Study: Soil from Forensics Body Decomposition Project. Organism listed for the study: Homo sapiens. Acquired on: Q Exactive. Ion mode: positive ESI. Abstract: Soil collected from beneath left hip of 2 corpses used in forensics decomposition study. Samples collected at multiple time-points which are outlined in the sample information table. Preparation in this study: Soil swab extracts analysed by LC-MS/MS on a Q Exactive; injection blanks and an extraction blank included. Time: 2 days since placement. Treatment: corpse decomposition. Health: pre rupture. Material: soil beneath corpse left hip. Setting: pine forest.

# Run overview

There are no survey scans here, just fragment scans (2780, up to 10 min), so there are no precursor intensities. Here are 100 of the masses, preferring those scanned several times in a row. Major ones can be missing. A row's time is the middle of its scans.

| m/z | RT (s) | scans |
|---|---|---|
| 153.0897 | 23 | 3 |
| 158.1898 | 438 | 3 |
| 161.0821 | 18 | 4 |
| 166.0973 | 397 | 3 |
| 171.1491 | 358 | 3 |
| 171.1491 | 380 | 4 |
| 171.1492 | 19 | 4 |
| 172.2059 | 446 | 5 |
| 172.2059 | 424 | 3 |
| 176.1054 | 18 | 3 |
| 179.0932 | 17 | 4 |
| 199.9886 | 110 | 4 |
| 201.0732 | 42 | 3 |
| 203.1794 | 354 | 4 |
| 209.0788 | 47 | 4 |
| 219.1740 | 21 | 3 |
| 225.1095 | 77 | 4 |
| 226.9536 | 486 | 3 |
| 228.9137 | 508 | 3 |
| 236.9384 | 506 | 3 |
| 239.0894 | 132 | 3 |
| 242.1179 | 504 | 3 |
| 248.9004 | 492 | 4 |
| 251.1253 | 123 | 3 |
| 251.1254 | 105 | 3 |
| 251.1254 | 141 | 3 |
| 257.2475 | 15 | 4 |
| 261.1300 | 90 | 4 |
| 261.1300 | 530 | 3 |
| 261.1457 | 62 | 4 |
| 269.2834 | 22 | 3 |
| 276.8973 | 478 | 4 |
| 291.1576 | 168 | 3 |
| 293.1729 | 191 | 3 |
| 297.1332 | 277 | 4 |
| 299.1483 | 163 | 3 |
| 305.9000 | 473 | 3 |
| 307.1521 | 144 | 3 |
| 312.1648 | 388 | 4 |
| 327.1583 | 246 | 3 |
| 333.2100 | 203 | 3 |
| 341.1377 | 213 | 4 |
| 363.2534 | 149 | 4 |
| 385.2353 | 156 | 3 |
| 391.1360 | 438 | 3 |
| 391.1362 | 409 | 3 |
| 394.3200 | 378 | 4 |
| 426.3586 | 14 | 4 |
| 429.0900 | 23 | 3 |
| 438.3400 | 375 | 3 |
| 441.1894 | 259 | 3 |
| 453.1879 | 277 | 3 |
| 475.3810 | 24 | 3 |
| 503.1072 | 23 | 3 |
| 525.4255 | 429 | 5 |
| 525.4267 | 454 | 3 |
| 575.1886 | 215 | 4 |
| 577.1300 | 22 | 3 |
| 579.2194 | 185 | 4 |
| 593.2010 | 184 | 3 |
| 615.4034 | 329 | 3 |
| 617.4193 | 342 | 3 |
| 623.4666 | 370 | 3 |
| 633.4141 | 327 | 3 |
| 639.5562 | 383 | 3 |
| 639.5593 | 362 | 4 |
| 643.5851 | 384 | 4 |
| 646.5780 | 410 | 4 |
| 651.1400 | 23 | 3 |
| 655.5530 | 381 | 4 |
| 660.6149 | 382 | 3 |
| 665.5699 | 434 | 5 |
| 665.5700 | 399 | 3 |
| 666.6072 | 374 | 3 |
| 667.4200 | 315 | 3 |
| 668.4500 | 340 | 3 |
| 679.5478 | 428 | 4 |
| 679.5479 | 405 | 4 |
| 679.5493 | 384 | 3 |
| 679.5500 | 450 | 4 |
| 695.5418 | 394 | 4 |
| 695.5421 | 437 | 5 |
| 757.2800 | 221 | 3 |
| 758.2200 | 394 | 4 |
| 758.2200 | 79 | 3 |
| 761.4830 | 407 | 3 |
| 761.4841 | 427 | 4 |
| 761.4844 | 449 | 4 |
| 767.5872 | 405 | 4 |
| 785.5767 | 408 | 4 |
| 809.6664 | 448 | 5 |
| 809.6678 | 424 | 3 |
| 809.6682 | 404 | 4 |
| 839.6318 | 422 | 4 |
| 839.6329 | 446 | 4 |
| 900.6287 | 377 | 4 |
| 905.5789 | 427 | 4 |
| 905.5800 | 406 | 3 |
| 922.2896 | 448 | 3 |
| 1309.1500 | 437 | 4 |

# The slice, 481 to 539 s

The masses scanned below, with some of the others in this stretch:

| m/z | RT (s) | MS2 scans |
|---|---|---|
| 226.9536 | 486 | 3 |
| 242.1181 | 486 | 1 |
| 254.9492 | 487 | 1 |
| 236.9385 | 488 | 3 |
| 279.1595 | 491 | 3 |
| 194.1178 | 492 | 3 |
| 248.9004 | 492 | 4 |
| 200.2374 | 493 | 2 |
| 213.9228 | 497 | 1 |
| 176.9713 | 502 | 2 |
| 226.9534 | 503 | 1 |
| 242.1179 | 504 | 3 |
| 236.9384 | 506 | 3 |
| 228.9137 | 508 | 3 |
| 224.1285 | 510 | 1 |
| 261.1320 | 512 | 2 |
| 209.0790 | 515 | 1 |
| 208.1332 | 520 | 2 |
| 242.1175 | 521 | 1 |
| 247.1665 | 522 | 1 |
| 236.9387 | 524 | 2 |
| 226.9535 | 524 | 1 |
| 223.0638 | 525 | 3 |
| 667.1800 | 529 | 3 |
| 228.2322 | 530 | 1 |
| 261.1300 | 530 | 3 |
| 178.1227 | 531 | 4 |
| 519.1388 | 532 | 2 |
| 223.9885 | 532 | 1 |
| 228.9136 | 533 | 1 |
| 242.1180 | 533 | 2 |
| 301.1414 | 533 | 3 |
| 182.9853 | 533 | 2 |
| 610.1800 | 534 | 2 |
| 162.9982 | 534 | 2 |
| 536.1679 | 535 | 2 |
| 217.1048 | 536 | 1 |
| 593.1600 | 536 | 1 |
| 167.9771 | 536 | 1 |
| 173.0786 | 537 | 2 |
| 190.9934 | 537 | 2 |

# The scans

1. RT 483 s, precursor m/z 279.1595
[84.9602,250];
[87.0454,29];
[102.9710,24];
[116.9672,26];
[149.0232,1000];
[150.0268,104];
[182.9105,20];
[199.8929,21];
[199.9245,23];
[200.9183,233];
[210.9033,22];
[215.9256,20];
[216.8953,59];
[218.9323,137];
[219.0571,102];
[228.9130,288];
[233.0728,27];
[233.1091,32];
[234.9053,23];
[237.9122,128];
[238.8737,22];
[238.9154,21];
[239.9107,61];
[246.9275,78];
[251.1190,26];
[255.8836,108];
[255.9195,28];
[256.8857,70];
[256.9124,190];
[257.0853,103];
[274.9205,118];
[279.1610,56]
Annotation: C16H23O4+; most likely C16H22O4 as [M+H]+. No structure assigned. Some main peaks are unassigned, so the spectrum may be mixed.

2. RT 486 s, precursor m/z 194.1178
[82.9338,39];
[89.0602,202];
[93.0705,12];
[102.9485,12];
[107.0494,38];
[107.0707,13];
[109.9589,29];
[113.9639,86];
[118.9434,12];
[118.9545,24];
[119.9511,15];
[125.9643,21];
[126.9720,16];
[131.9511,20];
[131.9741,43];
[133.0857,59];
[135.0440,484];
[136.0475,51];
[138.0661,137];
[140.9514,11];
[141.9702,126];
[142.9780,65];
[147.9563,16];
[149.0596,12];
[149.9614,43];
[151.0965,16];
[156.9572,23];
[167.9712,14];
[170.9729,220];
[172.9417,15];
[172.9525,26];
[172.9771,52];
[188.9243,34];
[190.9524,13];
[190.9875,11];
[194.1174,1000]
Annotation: Composition C11H16NO2+; not identified further.

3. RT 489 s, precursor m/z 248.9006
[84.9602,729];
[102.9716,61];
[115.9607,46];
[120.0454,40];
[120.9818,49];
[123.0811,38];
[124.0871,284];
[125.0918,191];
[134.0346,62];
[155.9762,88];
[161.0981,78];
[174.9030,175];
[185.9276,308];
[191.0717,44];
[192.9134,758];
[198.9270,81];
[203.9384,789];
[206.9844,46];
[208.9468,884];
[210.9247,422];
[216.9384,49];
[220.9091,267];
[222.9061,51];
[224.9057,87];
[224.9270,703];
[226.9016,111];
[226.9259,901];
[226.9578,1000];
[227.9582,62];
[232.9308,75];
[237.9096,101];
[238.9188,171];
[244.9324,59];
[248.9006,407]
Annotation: Likely inorganic or metal-containing ion.

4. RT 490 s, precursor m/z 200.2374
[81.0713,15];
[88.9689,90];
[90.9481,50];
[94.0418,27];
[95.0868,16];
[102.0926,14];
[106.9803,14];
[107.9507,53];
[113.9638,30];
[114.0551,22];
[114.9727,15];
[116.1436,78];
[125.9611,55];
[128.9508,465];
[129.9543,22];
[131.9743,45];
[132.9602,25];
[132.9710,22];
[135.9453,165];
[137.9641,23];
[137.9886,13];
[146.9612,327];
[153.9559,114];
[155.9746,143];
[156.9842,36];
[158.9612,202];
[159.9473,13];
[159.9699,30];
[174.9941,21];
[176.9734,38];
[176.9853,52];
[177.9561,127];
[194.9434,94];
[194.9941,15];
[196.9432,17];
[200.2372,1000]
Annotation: Likely inorganic or metal-containing ion.

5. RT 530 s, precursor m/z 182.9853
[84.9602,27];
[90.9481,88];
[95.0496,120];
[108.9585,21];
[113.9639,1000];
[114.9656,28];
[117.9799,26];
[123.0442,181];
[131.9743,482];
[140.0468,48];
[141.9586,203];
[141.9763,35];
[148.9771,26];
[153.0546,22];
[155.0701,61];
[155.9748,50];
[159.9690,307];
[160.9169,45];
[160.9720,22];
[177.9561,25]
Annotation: Likely inorganic or metal-containing ion.

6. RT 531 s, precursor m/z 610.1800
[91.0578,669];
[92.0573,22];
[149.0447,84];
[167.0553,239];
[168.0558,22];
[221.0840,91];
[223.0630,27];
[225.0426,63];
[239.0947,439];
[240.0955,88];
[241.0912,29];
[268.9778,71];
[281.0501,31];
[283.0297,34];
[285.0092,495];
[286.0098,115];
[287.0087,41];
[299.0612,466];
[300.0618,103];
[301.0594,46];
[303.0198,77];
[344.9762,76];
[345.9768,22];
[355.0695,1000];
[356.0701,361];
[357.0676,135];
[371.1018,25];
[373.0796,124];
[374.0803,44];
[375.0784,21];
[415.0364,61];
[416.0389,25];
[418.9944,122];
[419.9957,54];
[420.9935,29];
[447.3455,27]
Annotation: Likely siloxane background ion.

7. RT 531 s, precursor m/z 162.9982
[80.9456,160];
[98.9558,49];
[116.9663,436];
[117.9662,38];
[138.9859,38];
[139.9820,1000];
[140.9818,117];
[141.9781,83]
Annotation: Likely inorganic or metal-containing ion.

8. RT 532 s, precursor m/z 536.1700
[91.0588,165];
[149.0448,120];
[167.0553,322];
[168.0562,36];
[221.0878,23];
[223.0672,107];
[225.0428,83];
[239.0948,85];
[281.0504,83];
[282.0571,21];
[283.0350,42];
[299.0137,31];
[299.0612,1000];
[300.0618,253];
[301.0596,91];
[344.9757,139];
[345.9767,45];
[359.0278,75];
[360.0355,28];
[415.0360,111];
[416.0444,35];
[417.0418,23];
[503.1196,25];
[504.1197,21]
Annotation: Likely siloxane background ion.

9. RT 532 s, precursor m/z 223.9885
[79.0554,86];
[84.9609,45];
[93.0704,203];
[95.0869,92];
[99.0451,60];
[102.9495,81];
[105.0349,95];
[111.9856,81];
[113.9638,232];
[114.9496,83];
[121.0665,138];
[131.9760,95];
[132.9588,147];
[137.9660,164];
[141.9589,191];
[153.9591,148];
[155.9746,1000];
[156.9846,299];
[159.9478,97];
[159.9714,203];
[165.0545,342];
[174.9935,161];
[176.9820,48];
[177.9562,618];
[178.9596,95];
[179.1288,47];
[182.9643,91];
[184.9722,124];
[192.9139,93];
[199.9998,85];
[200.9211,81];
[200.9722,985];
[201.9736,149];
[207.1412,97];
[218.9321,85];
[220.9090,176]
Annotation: Likely inorganic or metal-containing ion.

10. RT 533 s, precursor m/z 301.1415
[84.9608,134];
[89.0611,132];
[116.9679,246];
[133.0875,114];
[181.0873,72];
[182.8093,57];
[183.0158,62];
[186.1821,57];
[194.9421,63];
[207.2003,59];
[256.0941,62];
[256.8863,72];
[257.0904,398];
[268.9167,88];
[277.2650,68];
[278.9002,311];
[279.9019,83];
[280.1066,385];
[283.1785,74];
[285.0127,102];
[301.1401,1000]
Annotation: Tentative composition C16H22NaO4+. Another ion of the same compound would help confirm this.

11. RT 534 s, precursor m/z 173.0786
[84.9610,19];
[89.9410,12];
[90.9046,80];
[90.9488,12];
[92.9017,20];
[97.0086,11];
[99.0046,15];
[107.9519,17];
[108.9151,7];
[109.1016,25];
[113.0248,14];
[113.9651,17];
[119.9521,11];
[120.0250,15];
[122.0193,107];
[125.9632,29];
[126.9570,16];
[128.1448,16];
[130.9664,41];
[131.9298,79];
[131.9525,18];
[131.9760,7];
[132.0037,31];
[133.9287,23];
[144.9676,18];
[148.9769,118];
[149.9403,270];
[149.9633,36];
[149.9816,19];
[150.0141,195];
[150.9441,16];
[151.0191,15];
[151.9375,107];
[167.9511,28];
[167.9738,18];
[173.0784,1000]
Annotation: Tentative composition C6H14NaO4+. This spectrum alone may not be enough to confirm it.

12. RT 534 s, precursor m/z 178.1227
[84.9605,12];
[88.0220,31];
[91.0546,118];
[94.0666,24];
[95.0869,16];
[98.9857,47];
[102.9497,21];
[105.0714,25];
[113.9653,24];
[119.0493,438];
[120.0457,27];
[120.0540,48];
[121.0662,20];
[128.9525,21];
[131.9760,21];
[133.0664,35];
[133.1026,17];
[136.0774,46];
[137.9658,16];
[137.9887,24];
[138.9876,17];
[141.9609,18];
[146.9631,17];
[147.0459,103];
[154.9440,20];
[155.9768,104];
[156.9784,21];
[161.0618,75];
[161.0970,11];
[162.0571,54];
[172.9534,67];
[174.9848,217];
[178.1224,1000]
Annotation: Tentative composition C11H16NO+.

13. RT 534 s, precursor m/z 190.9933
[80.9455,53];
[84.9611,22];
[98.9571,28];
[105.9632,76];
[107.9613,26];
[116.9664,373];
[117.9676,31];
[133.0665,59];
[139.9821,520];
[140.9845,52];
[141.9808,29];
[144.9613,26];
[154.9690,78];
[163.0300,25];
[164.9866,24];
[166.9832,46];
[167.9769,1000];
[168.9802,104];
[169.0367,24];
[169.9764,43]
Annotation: Likely inorganic or metal-containing ion.

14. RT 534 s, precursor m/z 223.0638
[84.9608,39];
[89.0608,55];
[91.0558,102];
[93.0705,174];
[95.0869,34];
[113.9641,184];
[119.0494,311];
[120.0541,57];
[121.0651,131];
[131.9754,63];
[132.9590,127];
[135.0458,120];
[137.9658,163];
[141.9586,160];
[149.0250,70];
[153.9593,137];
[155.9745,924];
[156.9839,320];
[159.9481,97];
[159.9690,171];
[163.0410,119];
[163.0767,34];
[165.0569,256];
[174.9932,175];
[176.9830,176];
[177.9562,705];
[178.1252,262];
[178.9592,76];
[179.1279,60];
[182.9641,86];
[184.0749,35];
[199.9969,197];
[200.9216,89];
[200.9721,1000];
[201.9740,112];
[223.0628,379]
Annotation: Fragments with one fitting formula: 121.0651 C8H9O+, 93.0705 C7H9+.

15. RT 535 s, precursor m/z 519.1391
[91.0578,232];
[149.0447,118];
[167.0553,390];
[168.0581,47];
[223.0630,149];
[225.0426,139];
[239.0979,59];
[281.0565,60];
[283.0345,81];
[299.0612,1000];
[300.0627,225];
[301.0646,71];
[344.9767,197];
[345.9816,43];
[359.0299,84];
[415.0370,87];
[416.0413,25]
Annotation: Likely siloxane background ion.

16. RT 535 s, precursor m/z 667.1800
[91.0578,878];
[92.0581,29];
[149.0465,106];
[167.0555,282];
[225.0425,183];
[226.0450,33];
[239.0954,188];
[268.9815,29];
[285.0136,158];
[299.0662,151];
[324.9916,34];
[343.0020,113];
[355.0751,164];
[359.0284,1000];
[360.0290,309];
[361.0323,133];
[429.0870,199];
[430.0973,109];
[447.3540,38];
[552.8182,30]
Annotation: Likely siloxane background ion.

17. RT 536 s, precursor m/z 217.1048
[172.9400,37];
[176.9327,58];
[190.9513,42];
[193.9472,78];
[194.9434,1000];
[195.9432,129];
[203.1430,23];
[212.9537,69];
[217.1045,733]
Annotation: Likely inorganic or metal-containing ion.

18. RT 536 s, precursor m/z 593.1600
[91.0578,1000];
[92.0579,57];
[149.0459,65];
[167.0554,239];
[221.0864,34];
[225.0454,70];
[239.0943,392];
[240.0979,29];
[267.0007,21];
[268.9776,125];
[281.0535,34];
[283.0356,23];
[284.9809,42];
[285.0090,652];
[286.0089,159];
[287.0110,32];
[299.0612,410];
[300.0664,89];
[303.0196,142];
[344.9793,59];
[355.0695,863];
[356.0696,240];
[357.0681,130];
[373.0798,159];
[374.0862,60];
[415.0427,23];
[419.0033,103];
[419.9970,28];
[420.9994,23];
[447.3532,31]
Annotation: Likely siloxane background ion.

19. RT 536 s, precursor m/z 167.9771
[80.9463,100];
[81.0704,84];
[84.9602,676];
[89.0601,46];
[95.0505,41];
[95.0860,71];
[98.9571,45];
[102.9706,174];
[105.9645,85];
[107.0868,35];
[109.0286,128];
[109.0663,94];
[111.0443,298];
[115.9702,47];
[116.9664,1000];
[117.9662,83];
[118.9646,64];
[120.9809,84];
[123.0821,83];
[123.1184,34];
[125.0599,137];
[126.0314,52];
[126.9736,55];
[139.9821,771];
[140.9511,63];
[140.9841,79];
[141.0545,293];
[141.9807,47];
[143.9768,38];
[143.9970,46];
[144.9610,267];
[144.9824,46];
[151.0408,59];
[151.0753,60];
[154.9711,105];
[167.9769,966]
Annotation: Likely inorganic or metal-containing ion.

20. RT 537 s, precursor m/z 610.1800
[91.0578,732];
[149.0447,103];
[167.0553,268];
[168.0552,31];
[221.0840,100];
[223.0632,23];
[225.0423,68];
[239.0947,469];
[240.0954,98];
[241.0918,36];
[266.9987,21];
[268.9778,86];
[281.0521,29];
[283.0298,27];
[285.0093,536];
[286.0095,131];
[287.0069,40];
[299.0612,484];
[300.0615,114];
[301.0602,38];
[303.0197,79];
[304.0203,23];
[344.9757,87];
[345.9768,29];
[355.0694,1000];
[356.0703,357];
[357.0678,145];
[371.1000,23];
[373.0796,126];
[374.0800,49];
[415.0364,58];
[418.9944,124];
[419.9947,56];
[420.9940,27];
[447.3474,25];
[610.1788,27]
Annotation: Likely siloxane background ion.

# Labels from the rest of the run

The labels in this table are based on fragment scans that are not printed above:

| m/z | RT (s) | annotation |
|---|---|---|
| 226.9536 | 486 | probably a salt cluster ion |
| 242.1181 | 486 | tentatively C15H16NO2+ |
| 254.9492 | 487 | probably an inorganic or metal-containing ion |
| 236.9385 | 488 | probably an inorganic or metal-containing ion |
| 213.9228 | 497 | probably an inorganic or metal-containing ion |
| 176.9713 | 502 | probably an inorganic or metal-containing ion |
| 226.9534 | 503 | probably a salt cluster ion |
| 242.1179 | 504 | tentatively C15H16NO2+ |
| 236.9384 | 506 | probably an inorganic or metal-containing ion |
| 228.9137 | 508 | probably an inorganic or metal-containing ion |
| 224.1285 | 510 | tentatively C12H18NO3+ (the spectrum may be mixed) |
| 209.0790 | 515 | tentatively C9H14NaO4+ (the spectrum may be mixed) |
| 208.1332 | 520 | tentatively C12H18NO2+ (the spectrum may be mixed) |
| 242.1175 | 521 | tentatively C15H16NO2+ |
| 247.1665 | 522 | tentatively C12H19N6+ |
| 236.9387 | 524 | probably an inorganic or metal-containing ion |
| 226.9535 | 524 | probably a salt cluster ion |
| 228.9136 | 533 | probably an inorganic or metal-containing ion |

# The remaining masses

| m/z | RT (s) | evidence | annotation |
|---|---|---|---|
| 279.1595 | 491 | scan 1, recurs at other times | probably C16H22O4 [M+H]+ (the spectrum may be mixed) (perhaps background, or a peak's tail) |
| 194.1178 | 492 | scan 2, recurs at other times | probably C11H16NO2+ (perhaps background, or a peak's tail) |
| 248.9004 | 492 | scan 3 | probably an inorganic or metal-containing ion |
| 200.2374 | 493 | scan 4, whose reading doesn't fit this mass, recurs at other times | unknown (perhaps background, or a peak's tail) |
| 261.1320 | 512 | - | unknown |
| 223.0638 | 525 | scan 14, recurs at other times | unknown (perhaps background, or a peak's tail) |
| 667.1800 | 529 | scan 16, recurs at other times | probably a siloxane background ion (perhaps background, or a peak's tail) |
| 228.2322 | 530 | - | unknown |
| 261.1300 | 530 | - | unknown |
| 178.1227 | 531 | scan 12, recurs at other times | tentatively C11H16NO+ (perhaps background, or a peak's tail) |
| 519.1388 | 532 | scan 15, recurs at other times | probably a siloxane background ion (perhaps background, or a peak's tail) |
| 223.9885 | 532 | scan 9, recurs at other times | probably an inorganic or metal-containing ion (perhaps background, or a peak's tail) |
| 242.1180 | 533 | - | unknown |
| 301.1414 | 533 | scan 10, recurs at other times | tentatively C16H22NaO4+ (perhaps background, or a peak's tail) |
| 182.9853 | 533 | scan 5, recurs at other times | probably an inorganic or metal-containing ion (perhaps background, or a peak's tail) |
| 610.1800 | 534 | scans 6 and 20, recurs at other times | probably a siloxane background ion (perhaps background, or a peak's tail) |
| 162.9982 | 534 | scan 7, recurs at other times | probably an inorganic or metal-containing ion (perhaps background, or a peak's tail) |
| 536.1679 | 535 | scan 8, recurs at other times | probably a siloxane background ion (perhaps background, or a peak's tail) |
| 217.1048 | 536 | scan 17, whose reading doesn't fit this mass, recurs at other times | unknown (perhaps background, or a peak's tail) |
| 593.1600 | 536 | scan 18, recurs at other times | probably a siloxane background ion (perhaps background, or a peak's tail) |
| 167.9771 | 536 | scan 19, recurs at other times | probably an inorganic or metal-containing ion (perhaps background, or a peak's tail) |
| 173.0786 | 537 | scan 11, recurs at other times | tentatively C6H14NaO4+ (perhaps background, or a peak's tail) |
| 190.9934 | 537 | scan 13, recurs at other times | probably an inorganic or metal-containing ion (perhaps background, or a peak's tail) |